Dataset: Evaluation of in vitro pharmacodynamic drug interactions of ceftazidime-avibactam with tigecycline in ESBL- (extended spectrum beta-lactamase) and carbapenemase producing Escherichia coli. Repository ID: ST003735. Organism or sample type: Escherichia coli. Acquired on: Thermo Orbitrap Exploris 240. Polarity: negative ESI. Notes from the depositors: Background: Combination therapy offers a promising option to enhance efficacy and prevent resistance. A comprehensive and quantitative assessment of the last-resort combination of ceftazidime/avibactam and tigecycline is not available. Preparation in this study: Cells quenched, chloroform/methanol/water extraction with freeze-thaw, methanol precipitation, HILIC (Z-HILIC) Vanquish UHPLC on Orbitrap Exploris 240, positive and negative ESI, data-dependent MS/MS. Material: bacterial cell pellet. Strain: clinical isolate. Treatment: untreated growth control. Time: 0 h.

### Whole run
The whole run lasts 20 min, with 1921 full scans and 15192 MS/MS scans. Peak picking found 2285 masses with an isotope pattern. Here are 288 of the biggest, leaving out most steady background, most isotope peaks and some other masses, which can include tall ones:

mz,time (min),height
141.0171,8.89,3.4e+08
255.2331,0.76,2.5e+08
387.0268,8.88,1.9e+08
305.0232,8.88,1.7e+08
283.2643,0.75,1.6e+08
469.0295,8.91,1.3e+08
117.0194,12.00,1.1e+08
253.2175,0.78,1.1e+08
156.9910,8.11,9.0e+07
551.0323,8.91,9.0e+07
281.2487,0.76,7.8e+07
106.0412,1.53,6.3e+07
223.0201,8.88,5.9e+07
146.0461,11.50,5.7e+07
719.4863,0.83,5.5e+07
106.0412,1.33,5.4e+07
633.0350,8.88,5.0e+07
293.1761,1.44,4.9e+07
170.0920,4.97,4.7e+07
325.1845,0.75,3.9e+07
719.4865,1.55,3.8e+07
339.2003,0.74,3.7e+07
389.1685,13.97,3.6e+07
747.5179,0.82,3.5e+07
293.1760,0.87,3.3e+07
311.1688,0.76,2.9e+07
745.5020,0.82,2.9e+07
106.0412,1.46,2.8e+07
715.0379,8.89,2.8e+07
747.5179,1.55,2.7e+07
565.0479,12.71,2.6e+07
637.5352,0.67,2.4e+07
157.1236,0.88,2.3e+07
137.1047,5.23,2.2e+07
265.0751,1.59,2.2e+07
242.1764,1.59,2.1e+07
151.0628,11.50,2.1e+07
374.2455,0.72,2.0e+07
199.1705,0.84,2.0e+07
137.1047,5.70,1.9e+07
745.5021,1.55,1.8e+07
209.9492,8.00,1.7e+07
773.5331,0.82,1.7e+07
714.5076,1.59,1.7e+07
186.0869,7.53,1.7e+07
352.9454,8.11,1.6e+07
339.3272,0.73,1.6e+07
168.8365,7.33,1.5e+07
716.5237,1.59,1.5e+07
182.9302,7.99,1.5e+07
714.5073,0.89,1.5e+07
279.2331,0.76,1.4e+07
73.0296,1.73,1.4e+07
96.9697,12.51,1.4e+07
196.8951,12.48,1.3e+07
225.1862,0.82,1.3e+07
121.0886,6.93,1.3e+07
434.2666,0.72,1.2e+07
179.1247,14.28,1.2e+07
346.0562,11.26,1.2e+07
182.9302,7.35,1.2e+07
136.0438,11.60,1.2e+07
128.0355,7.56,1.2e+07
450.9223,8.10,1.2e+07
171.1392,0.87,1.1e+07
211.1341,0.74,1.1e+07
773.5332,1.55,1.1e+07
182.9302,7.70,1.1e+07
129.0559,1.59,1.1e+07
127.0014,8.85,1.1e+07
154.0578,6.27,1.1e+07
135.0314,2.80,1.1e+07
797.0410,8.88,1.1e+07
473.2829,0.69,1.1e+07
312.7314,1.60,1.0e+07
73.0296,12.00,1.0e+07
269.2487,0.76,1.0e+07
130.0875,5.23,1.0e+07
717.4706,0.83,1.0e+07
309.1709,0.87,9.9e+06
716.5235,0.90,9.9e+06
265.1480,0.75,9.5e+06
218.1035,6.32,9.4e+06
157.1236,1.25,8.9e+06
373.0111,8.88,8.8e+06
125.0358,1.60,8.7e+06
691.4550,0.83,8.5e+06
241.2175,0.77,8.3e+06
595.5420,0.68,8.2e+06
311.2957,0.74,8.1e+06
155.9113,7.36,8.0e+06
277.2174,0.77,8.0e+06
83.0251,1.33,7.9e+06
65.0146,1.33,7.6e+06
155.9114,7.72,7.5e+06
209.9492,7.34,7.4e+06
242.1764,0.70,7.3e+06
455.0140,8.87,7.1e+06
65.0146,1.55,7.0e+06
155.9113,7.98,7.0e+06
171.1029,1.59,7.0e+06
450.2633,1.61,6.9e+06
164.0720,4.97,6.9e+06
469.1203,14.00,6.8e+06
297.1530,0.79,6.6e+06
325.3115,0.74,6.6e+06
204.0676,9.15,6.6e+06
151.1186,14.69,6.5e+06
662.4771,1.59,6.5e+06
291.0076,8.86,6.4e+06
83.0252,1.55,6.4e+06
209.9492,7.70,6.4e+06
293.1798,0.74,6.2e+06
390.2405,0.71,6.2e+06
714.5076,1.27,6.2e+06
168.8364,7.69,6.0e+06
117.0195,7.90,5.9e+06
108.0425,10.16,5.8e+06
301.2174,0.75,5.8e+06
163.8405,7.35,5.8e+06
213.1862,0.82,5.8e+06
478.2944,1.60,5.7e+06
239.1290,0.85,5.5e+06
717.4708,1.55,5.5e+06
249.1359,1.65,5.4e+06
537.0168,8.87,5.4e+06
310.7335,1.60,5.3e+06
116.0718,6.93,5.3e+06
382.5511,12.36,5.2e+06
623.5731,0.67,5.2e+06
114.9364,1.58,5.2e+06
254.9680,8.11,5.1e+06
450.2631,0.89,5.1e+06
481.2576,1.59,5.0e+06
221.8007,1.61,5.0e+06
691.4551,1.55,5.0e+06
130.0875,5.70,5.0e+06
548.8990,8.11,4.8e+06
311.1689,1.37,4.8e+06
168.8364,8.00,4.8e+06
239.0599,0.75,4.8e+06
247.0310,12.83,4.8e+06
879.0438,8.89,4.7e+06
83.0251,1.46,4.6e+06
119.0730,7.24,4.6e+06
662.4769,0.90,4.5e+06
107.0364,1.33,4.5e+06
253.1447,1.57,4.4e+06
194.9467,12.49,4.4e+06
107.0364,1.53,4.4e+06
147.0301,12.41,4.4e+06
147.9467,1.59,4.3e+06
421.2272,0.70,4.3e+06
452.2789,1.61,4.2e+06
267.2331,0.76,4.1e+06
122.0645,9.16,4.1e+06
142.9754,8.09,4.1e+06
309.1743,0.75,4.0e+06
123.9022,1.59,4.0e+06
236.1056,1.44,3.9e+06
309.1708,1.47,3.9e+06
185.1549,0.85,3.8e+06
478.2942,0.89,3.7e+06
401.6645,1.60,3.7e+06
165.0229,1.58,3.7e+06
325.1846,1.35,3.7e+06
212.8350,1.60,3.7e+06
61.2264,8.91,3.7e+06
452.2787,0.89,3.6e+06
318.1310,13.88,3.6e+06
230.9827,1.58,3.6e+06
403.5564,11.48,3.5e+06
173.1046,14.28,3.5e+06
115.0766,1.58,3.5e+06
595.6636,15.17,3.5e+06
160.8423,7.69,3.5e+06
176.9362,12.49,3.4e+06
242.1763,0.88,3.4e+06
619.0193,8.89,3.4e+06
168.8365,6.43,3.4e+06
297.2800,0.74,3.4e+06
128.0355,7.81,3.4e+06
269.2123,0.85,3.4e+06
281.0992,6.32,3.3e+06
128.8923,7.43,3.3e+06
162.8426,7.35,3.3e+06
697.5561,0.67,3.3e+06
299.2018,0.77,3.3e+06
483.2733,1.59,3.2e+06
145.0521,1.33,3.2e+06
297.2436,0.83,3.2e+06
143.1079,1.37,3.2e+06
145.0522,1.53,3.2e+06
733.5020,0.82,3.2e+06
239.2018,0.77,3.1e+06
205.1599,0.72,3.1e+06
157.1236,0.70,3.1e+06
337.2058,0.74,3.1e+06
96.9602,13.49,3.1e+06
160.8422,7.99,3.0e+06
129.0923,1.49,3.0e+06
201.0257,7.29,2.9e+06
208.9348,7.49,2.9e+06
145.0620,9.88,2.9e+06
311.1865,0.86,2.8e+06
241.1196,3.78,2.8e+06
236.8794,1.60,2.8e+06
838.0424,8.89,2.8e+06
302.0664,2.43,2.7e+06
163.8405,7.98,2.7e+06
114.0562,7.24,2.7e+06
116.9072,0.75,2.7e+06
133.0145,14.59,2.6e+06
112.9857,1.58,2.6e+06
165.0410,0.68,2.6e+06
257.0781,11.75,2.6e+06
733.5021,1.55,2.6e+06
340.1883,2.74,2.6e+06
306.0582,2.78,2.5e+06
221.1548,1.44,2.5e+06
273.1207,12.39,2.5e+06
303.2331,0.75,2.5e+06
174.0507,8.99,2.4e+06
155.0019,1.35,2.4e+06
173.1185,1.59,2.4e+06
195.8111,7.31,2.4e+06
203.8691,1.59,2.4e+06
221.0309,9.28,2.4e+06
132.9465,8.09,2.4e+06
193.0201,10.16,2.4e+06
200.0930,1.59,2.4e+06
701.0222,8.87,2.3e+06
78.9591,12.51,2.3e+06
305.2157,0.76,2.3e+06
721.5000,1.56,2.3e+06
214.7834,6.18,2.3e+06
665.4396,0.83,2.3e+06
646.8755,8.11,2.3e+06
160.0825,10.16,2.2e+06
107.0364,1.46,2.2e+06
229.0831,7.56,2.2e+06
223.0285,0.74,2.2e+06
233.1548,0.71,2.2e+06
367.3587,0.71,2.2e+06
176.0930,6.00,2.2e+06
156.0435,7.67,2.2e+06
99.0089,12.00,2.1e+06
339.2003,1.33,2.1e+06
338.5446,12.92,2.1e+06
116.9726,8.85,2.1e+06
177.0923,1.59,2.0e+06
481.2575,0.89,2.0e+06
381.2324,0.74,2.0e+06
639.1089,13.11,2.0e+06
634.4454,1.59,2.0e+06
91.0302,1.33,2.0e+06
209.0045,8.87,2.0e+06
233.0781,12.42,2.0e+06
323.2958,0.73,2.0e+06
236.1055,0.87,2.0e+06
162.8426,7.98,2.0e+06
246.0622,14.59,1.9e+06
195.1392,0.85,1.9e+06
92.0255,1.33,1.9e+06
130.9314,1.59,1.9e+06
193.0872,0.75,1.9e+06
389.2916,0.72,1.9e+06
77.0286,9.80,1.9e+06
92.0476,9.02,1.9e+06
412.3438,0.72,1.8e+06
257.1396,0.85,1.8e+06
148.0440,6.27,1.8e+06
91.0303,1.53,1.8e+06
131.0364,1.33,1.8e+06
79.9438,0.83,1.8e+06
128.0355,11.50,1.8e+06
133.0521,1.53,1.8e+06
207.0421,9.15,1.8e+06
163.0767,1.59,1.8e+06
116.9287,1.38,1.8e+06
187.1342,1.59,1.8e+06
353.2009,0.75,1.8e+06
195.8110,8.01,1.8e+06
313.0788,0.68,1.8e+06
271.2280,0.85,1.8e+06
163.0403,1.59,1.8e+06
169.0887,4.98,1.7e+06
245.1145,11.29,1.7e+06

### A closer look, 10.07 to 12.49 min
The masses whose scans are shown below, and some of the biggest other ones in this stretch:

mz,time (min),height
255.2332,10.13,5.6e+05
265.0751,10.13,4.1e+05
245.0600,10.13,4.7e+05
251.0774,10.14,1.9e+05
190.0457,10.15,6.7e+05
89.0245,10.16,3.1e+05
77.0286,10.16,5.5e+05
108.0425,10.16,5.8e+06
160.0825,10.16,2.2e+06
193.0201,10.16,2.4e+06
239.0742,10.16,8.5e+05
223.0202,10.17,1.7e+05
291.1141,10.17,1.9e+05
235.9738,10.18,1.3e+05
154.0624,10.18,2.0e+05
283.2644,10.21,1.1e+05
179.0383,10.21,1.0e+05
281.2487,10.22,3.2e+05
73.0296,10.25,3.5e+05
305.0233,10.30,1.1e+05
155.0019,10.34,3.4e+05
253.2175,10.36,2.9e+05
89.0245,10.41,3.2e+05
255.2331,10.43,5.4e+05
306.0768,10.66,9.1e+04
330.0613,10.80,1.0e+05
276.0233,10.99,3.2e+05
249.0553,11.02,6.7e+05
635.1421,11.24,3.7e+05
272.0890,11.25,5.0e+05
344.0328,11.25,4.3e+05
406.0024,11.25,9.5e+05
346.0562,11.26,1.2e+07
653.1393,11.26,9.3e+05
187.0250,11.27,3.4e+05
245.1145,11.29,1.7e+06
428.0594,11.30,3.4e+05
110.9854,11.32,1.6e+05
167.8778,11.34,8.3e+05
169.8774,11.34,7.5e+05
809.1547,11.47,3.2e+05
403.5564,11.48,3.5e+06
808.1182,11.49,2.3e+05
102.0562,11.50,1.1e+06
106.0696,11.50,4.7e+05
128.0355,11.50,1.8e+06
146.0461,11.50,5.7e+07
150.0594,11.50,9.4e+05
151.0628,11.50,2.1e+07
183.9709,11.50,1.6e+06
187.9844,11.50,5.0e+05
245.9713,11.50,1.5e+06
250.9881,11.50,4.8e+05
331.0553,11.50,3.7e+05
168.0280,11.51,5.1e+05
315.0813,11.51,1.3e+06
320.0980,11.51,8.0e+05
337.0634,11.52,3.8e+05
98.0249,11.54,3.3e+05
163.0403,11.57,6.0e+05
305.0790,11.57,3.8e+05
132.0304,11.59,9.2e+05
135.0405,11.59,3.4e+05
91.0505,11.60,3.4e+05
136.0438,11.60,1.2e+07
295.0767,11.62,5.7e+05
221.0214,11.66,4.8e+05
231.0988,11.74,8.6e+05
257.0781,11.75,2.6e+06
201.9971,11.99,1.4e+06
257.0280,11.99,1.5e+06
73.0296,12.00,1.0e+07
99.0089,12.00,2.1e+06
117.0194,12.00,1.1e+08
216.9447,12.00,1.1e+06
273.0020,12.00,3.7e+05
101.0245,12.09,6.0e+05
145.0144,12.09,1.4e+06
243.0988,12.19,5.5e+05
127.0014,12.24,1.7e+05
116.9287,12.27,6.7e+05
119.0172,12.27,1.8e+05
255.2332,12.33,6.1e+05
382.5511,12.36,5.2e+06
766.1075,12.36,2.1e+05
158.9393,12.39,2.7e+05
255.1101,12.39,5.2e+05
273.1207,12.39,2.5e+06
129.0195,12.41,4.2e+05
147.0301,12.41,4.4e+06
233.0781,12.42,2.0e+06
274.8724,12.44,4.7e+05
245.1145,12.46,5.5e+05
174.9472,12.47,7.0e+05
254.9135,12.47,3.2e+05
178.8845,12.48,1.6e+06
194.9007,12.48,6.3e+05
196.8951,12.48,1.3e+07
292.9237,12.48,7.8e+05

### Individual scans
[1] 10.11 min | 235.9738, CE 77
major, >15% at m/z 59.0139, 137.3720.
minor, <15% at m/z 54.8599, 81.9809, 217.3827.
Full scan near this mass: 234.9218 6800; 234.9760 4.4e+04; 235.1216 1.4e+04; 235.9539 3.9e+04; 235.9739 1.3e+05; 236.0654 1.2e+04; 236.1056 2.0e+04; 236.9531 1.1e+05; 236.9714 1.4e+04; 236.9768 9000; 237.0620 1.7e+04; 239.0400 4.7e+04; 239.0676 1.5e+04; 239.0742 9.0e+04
Likely inorganic or metal-containing ion. This scan alone may not settle the call.

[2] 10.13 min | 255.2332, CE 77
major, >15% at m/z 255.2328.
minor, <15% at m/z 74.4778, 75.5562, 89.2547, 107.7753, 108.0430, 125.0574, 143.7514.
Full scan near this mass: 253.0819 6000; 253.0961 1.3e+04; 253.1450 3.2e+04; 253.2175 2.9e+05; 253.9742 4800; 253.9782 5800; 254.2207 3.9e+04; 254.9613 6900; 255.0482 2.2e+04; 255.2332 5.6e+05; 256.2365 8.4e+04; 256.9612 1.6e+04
The ion is C16H31O2-. This scan alone may not settle the call.

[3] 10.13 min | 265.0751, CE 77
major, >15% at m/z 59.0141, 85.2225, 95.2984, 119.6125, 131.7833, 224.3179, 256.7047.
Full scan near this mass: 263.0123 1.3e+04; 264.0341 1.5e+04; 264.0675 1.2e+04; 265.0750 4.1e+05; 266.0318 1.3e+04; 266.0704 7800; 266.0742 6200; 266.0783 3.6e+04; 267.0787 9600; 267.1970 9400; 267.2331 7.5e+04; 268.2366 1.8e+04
The ion is C10H17O6S-. This scan alone may not settle the call. Much of the strong signal is not assigned to this ion.

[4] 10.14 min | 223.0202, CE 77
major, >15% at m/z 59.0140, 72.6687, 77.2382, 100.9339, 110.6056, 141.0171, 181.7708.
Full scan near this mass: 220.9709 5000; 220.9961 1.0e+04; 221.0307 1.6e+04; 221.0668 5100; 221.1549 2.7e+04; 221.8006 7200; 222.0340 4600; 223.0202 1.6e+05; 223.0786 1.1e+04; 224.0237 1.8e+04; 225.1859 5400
Likely salt cluster ion: C6H9O6Na2-. This scan alone may not settle the call.

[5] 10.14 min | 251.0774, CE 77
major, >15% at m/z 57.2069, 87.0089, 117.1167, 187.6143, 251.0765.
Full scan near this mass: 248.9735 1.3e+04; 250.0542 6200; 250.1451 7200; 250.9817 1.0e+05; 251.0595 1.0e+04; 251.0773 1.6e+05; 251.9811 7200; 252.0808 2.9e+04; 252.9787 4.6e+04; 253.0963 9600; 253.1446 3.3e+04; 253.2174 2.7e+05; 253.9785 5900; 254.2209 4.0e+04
The ion is C9H15O8-. This scan alone may not settle the call.

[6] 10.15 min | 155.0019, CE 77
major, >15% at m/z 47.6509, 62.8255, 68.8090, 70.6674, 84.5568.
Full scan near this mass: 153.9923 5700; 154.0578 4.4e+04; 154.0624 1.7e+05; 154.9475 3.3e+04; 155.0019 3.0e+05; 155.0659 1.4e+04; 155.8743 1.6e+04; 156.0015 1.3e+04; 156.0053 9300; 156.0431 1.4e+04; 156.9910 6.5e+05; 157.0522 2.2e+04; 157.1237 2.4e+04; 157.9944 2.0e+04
Tentative composition C3H7O5S-. This scan alone may not settle the call. Much of the strong signal is not assigned to this ion.

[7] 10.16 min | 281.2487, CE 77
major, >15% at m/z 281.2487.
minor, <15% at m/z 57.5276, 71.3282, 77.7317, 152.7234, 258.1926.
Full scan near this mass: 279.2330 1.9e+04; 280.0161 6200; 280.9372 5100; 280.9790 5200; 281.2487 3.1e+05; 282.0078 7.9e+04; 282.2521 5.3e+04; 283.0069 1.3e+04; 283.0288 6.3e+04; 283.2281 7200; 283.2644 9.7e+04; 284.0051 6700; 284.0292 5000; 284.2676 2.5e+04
The ion is C18H33O2-. This scan alone may not settle the call.

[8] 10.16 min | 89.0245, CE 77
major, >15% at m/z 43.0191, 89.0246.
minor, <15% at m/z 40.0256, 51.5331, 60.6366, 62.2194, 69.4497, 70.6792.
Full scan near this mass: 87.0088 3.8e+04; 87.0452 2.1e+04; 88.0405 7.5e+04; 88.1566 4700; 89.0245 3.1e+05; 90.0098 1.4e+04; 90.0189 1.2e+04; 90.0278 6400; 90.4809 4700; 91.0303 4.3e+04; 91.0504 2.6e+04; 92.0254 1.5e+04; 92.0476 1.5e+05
The ion is C3H5O3-. This scan alone may not settle the call.

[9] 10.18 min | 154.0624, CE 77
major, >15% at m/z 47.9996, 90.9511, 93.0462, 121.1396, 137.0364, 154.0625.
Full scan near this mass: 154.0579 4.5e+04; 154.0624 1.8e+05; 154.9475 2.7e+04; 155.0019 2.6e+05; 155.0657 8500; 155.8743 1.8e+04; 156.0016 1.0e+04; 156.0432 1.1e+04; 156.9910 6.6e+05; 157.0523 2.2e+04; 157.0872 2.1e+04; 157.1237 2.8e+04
The ion is C6H8N3O2-.
Fragment ions: 47.9996 C4-•; 93.0462 C5H5N2-; 137.0364 C6H5N2O2-; 154.0625 C6H8N3O2- (precursor)

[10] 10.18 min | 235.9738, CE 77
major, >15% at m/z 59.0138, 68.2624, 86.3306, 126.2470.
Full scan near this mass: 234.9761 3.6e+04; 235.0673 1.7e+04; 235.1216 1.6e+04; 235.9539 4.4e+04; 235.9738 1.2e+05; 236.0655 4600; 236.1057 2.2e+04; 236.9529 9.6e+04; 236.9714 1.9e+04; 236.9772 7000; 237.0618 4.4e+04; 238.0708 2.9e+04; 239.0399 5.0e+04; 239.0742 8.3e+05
Likely inorganic or metal-containing ion. This scan alone may not settle the call.

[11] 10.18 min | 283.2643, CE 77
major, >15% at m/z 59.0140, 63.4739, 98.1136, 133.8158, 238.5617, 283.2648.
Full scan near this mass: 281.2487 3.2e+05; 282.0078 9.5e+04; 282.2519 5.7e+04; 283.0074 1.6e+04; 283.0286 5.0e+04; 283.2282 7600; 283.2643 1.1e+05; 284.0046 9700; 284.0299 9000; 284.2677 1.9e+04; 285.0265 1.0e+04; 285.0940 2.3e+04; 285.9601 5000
The ion is C18H35O2-. This scan alone may not settle the call.

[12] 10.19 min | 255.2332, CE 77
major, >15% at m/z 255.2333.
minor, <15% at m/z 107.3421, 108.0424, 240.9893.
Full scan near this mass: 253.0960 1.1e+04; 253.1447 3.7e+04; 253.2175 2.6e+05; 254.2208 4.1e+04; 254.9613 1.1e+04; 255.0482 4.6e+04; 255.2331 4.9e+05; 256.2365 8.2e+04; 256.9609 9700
The ion is C16H31O2-. This scan alone may not settle the call.

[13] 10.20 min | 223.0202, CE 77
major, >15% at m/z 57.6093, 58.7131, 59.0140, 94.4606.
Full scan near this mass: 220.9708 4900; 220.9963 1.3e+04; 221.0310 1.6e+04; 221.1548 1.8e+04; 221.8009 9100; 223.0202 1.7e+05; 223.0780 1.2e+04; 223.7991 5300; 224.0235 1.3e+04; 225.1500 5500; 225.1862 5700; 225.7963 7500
Likely salt cluster ion: C6H9O6Na2-. This scan alone may not settle the call.

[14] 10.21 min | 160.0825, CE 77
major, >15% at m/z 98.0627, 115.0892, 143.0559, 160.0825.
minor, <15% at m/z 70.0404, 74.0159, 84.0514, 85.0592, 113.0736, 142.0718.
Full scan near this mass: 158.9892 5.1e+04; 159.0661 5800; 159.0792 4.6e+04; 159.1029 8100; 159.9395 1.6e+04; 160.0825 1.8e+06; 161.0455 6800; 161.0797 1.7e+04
Losses from the precursor: NH3 to 143.0559, H2O to 142.0718.

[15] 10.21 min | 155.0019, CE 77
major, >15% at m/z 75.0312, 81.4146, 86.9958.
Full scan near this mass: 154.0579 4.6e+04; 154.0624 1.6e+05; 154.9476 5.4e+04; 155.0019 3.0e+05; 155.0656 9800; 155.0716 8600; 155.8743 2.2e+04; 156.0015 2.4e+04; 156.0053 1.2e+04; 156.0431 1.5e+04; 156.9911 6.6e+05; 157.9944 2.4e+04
Tentative composition C3H7O5S-. This scan alone may not settle the call.

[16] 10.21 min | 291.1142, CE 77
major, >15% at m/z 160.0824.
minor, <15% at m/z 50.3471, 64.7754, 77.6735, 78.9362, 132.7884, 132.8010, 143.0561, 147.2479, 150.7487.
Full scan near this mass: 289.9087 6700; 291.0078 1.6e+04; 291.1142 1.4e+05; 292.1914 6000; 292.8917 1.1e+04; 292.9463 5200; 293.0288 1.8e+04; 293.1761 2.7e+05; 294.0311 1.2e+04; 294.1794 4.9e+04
Tentative composition C18H15N2O2-. Much of the strong signal is not assigned to this ion.

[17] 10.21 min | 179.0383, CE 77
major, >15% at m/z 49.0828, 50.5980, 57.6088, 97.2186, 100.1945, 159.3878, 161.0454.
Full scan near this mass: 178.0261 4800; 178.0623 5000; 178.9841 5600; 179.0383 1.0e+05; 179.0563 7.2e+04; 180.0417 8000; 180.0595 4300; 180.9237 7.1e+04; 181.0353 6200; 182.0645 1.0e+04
The ion is C6H11O4S-. This scan alone may not settle the call. Much of the strong signal is not assigned to this ion.

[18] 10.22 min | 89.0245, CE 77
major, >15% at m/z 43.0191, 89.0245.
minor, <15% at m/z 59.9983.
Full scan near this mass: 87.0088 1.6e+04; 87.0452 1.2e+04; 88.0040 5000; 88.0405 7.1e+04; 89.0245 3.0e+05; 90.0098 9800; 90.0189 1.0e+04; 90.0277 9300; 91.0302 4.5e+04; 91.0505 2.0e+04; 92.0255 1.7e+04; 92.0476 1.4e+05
The ion is C3H5O3-. This scan alone may not settle the call.
Fragment ions: 43.0191 C2H3O-; 89.0245 C3H5O3- (precursor)

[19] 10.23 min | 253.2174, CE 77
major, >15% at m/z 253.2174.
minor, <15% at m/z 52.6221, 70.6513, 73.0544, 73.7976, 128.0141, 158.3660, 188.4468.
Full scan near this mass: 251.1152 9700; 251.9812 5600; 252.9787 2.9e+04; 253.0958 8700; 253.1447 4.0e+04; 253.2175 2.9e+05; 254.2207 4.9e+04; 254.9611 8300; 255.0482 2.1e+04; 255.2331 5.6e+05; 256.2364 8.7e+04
The ion is C16H29O2-. This scan alone may not settle the call.

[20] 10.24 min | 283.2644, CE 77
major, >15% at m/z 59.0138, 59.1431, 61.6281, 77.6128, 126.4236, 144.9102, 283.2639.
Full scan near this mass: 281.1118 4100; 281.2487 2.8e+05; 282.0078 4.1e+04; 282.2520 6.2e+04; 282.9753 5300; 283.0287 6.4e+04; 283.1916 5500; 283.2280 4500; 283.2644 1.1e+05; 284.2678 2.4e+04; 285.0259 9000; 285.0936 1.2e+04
The ion is C18H35O2-. This scan alone may not settle the call.

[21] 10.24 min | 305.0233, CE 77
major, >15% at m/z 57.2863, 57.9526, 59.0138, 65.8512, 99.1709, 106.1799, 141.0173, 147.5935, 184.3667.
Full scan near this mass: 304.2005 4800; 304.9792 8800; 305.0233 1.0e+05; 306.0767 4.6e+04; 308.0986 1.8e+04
Likely salt cluster ion: C8H12O8Na3-. This scan alone may not settle the call.

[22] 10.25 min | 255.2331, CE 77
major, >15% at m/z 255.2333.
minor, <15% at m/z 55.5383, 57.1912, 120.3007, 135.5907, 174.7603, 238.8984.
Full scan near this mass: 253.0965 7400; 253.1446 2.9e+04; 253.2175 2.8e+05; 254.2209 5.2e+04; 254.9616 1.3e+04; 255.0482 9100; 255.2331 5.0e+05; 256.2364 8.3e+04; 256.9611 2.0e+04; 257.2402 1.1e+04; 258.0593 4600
The ion is C16H31O2-. This scan alone may not settle the call.

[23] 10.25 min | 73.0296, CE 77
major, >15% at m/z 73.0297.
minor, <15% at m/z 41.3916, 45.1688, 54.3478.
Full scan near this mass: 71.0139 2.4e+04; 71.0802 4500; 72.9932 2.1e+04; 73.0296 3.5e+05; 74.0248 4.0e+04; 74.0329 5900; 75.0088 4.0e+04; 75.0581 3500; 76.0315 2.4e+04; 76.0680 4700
Tentative composition C3H5O2-. This scan alone may not settle the call.

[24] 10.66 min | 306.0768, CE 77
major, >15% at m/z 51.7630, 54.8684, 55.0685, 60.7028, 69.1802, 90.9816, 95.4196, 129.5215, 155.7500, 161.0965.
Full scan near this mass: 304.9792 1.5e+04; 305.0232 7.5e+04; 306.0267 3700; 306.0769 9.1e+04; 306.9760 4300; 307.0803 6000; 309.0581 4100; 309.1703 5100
Tentative composition C10H16N3O6S-. Much of the strong signal is not assigned to this ion.

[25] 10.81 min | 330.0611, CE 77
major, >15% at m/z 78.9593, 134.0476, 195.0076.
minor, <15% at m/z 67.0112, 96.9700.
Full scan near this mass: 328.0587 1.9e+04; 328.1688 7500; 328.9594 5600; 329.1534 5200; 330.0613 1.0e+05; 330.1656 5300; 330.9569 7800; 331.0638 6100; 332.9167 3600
The ion is C10H13N5O6P-. Likely class: Purine nucleotides.
Fragment ions: 78.9593 O3P-; 96.9700 H2O4P-; 134.0476 C5H4N5-

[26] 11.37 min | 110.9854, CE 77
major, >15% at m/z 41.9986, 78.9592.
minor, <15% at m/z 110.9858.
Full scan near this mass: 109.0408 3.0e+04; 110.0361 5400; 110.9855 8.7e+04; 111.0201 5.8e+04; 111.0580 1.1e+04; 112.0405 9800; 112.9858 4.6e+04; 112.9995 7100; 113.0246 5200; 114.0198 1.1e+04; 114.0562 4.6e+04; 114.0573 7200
CH4O4P-; most likely CH5O4P as [M-H]-. No structure assigned.
Possible structures for CH5O4P [M-H]- (probability): 21% Methyl dihydrogen phosphate, COP(=O)(O)O; 8% (Hydroxymethyl)phosphonic acid, O=P(O)(O)CO; 71% not listed
Fragment ions: 78.9592 O3P-; 110.9858 CH4O4P- (precursor)

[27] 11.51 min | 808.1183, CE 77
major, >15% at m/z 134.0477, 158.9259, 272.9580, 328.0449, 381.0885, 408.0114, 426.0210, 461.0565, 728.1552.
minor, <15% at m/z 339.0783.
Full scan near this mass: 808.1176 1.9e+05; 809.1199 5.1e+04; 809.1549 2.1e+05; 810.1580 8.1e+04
[M-H]-, C23H38N7O17P3S, S(CCNC(=O)CCNC(=O)C(O)C(C)(C)COP(=O)(O)OP(=O)(O)OCC1OC(n2cnc3c(N)ncnc32)C(O)C1OP(=O)(O)O)C(C)=O, Acetyl-CoA [level 2].
Fragment ions: 134.0477 C5H4N5- deprotonated adenine; 728.1552 C23H36N7O14P2S-

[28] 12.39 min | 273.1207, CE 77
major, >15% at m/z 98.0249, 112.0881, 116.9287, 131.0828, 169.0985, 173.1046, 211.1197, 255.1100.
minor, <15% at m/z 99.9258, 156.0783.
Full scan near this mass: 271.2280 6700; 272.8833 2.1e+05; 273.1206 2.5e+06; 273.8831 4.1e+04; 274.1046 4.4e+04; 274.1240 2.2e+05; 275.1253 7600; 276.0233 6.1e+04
C10H17N4O5-; most likely C10H18N4O5 as [M-H]-. No structure assigned.
Possible structures for C10H18N4O5 [M-H]- (probability): 36% 5-carbamimidamido-2-(3-carboxypropanoylamino)pentanoic acid, NC(N)=NCCCC(NC(=O)CCC(=O)O)C(=O)O; 64% not listed
Fragment ions: 98.0249 C4H4NO2-; 112.0881 C5H10N3-; 131.0828 C5H11N2O2-; 156.0783 C6H10N3O2-; 169.0985 C8H13N2O2-; 173.1046 C6H13N4O2-; 211.1197 C9H15N4O2-; 255.1100 C10H15N4O4-

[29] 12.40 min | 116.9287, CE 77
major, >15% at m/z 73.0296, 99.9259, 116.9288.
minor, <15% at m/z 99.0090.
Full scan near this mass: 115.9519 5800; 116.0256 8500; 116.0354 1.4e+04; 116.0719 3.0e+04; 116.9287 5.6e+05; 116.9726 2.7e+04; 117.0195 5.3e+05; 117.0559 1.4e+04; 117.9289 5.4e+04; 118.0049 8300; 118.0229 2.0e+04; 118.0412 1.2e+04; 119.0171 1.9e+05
No annotation. The spectrum may be mixed.

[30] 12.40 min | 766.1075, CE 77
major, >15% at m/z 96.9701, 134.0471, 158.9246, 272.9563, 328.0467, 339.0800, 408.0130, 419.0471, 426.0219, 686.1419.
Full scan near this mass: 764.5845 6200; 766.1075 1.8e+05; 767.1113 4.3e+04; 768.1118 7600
[M-H]- of C21H36N7O16P3S, probably Coenzyme a, CC(C)(COP(=O)(O)OP(=O)(O)OCC1OC(n2cnc3c(N)ncnc32)C(O)C1OP(=O)(O)O)C(O)C(=O)NCCC(=O)NCCS. Likely class: Purine nucleotides.
Possible structures for C21H36N7O16P3S [M-H]- (probability): 75% Coenzyme a, CC(C)(COP(=O)(O)OP(=O)(O)OCC1OC(n2cnc3c(N)ncnc32)C(O)C1OP(=O)(O)O)C(O)C(=O)NCCC(=O)NCCS; 25% not listed
Fragment ions: 96.9701 H2O4P- dihydrogen phosphate; 134.0471 C5H4N5- deprotonated adenine; 686.1419 C21H34N7O13P2S-

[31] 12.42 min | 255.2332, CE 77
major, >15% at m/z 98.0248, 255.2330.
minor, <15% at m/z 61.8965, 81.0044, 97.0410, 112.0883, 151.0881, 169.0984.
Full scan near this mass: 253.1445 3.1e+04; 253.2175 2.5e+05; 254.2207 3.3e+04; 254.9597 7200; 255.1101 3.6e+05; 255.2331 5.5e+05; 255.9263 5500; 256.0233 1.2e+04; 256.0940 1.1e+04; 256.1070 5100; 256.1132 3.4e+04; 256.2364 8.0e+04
Tentative composition C16H31O2-. Possibly formed in the source.

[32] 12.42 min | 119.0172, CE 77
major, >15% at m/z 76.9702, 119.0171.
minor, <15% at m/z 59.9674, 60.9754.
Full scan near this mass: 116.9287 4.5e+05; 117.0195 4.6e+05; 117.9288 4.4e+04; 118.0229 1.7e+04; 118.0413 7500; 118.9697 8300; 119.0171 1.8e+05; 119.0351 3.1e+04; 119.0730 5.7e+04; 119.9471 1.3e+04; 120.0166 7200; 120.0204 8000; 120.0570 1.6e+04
Tentative composition C4H7O2S-.
Fragment ions: 60.9754 CHOS-; 76.9702 CHO2S-; 119.0171 C4H7O2S- (precursor)

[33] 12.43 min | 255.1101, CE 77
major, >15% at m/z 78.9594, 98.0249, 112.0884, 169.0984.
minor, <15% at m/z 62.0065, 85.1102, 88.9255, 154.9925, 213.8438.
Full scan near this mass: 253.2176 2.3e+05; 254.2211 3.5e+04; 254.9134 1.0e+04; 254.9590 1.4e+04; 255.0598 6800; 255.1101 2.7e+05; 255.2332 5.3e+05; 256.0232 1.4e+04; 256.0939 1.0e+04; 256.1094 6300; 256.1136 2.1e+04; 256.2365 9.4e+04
Appears at about the same time as scan 28, and the two masses fit one molecule, C10H18N4O5, as [M-H]- there and [M-H-H2O]- here. That would make the ion C10H15N4O4-.
Fragment ions: 98.0249 C4H4NO2-; 112.0884 C5H10N3-; 169.0984 C8H13N2O2-

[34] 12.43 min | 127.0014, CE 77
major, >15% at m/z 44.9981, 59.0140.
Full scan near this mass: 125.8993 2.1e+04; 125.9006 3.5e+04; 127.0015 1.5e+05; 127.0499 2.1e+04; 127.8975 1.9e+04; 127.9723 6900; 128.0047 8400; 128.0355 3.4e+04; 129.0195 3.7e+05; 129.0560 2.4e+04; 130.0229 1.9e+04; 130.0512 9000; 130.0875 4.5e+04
Likely salt cluster ion: C3H4O4Na-.

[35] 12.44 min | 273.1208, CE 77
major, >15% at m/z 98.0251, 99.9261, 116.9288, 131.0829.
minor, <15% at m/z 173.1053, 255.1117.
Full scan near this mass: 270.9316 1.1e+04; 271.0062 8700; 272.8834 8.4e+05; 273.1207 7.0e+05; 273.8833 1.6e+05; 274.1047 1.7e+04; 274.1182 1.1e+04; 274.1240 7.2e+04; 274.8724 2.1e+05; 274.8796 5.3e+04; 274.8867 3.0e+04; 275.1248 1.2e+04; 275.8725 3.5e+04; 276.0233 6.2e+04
Tentative composition C10H17N4O5-. Much of the strong signal is not assigned to this ion. The spectrum may be mixed.

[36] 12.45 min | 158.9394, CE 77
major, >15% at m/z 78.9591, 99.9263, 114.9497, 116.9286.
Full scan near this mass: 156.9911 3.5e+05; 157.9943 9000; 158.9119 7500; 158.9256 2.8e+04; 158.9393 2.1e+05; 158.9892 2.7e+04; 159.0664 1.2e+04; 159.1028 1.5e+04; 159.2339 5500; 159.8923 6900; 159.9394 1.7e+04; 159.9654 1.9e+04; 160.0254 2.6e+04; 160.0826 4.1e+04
Likely metal adduct ion.

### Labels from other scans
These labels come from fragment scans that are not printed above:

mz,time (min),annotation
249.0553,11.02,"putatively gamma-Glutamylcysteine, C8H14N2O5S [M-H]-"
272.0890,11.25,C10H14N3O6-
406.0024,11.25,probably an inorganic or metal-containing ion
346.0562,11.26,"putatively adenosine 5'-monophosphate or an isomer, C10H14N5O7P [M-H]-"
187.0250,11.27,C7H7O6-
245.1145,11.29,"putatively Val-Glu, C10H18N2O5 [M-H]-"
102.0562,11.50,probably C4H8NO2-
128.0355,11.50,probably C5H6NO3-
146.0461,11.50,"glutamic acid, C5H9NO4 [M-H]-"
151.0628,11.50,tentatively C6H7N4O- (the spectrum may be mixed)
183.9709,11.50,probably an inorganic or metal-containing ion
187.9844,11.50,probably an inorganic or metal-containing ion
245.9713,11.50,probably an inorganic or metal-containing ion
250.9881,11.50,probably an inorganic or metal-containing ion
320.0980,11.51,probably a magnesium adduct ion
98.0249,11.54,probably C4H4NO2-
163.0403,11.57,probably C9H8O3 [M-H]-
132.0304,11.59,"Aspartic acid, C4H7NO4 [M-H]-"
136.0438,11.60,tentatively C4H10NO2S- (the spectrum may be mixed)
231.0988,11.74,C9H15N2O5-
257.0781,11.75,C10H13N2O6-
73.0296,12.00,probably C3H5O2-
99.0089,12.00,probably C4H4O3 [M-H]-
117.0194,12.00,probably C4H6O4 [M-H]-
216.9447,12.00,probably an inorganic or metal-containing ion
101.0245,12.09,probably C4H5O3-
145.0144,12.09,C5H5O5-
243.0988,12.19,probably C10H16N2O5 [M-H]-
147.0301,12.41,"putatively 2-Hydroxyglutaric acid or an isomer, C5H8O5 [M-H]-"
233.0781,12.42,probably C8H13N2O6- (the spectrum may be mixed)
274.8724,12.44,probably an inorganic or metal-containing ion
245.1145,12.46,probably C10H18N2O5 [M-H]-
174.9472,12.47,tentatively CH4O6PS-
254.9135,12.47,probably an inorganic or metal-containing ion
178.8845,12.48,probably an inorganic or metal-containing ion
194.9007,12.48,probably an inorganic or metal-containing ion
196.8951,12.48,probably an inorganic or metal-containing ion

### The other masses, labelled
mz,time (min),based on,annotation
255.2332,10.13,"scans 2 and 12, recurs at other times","probably C16H31O2- (perhaps background, or a peak's tail)"
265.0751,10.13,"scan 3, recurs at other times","probably C10H17O6S- (the spectrum may be mixed) (perhaps background, or a peak's tail)"
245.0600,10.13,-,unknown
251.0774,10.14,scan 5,probably C9H15O8-
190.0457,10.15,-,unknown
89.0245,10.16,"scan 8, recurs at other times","probably C3H5O3- (perhaps background, or a peak's tail)"
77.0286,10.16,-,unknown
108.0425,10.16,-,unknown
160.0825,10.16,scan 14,unknown
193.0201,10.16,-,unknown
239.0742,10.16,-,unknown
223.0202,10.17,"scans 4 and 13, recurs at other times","probably a salt cluster ion (perhaps background, or a peak's tail)"
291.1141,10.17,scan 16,tentatively C18H15N2O2- (the spectrum may be mixed)
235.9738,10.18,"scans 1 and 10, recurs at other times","probably an inorganic or metal-containing ion (perhaps background, or a peak's tail)"
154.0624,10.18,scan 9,C6H8N3O2-
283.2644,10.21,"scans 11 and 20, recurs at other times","probably C18H35O2- (perhaps background, or a peak's tail)"
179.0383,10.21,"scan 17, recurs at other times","probably C6H11O4S- (the spectrum may be mixed) (perhaps background, or a peak's tail)"
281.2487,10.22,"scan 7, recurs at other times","probably C18H33O2- (perhaps background, or a peak's tail)"
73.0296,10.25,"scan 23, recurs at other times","tentatively C3H5O2- (perhaps background, or a peak's tail)"
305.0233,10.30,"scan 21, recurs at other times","probably a salt cluster ion (perhaps background, or a peak's tail)"
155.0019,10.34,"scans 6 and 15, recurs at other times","tentatively C3H7O5S- (the spectrum may be mixed) (perhaps background, or a peak's tail)"
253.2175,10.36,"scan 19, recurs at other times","probably C16H29O2- (perhaps background, or a peak's tail)"
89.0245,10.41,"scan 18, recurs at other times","probably C3H5O3- (perhaps background, or a peak's tail)"
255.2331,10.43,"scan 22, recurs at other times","probably C16H31O2- (perhaps background, or a peak's tail)"
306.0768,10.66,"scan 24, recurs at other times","tentatively C10H16N3O6S- (the spectrum may be mixed) (perhaps background, or a peak's tail)"
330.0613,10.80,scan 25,C10H13N5O6P-
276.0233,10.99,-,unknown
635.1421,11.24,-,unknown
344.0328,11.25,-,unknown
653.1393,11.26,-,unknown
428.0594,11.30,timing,probably [M-H+CH3COONa]- of the molecule that gives 346.0562 (putatively adenosine 5'-monophosphate or an isomer)
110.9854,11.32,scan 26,probably CH5O4P [M-H]-
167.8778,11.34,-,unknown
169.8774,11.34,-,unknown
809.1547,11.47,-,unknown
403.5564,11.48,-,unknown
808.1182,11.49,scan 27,"putatively Acetyl-CoA, C23H38N7O17P3S [M-H]-"
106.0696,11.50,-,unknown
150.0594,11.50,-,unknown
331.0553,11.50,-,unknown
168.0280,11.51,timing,probably [M+Na-2H]- of the molecule that gives 146.0461 (glutamic acid)
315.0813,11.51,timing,probably [2M+Na-2H]- of the molecule that gives 146.0461 (glutamic acid)
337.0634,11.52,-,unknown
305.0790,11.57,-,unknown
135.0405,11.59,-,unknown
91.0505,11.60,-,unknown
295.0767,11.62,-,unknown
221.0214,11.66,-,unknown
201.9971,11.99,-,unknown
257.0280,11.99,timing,probably [2M+Na-2H]- of the molecule that gives 117.0194 (C4H6O4)
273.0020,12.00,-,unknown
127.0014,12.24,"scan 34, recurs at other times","probably a salt cluster ion (perhaps background, or a peak's tail)"
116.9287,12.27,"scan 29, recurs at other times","unknown (perhaps background, or a peak's tail)"
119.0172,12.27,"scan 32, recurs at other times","tentatively C4H7O2S- (perhaps background, or a peak's tail)"
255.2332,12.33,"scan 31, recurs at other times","tentatively C16H31O2- (perhaps background, or a peak's tail)"
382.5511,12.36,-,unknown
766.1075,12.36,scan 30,"likely Coenzyme a, C21H36N7O16P3S [M-H]-"
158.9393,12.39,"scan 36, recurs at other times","probably a metal adduct ion (perhaps background, or a peak's tail)"
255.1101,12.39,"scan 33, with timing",probably [M-H-H2O]- of the molecule that gives 273.1207 (C10H18N4O5)
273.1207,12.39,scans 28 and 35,probably C10H18N4O5 [M-H]-
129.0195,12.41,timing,probably [M-H-H2O]- of the molecule that gives 147.0301 (putatively 2-Hydroxyglutaric acid or an isomer)
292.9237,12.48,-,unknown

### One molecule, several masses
- At 11.26 min, 2 masses probably come from one molecule, putatively adenosine 5'-monophosphate or an isomer (C10H14N5O7P): 346.0562 [M-H]- and 428.0594 [M-H+CH3COONa]-.
- At 11.50 min, 3 masses probably come from one molecule, glutamic acid (C5H9NO4): 146.0461 [M-H]-, 168.0280 [M+Na-2H]- and 315.0813 [2M+Na-2H]-.
- At 12.00 min, 2 masses probably come from one molecule, C4H6O4: 117.0194 [M-H]- and 257.0280 [2M+Na-2H]-.
- At 12.39 min, 2 masses probably come from one molecule, C10H18N4O5: 273.1207 [M-H]- and 255.1101 [M-H-H2O]-.
- At 12.41 min, 2 masses probably come from one molecule, putatively 2-Hydroxyglutaric acid or an isomer (C5H8O5): 147.0301 [M-H]- and 129.0195 [M-H-H2O]-.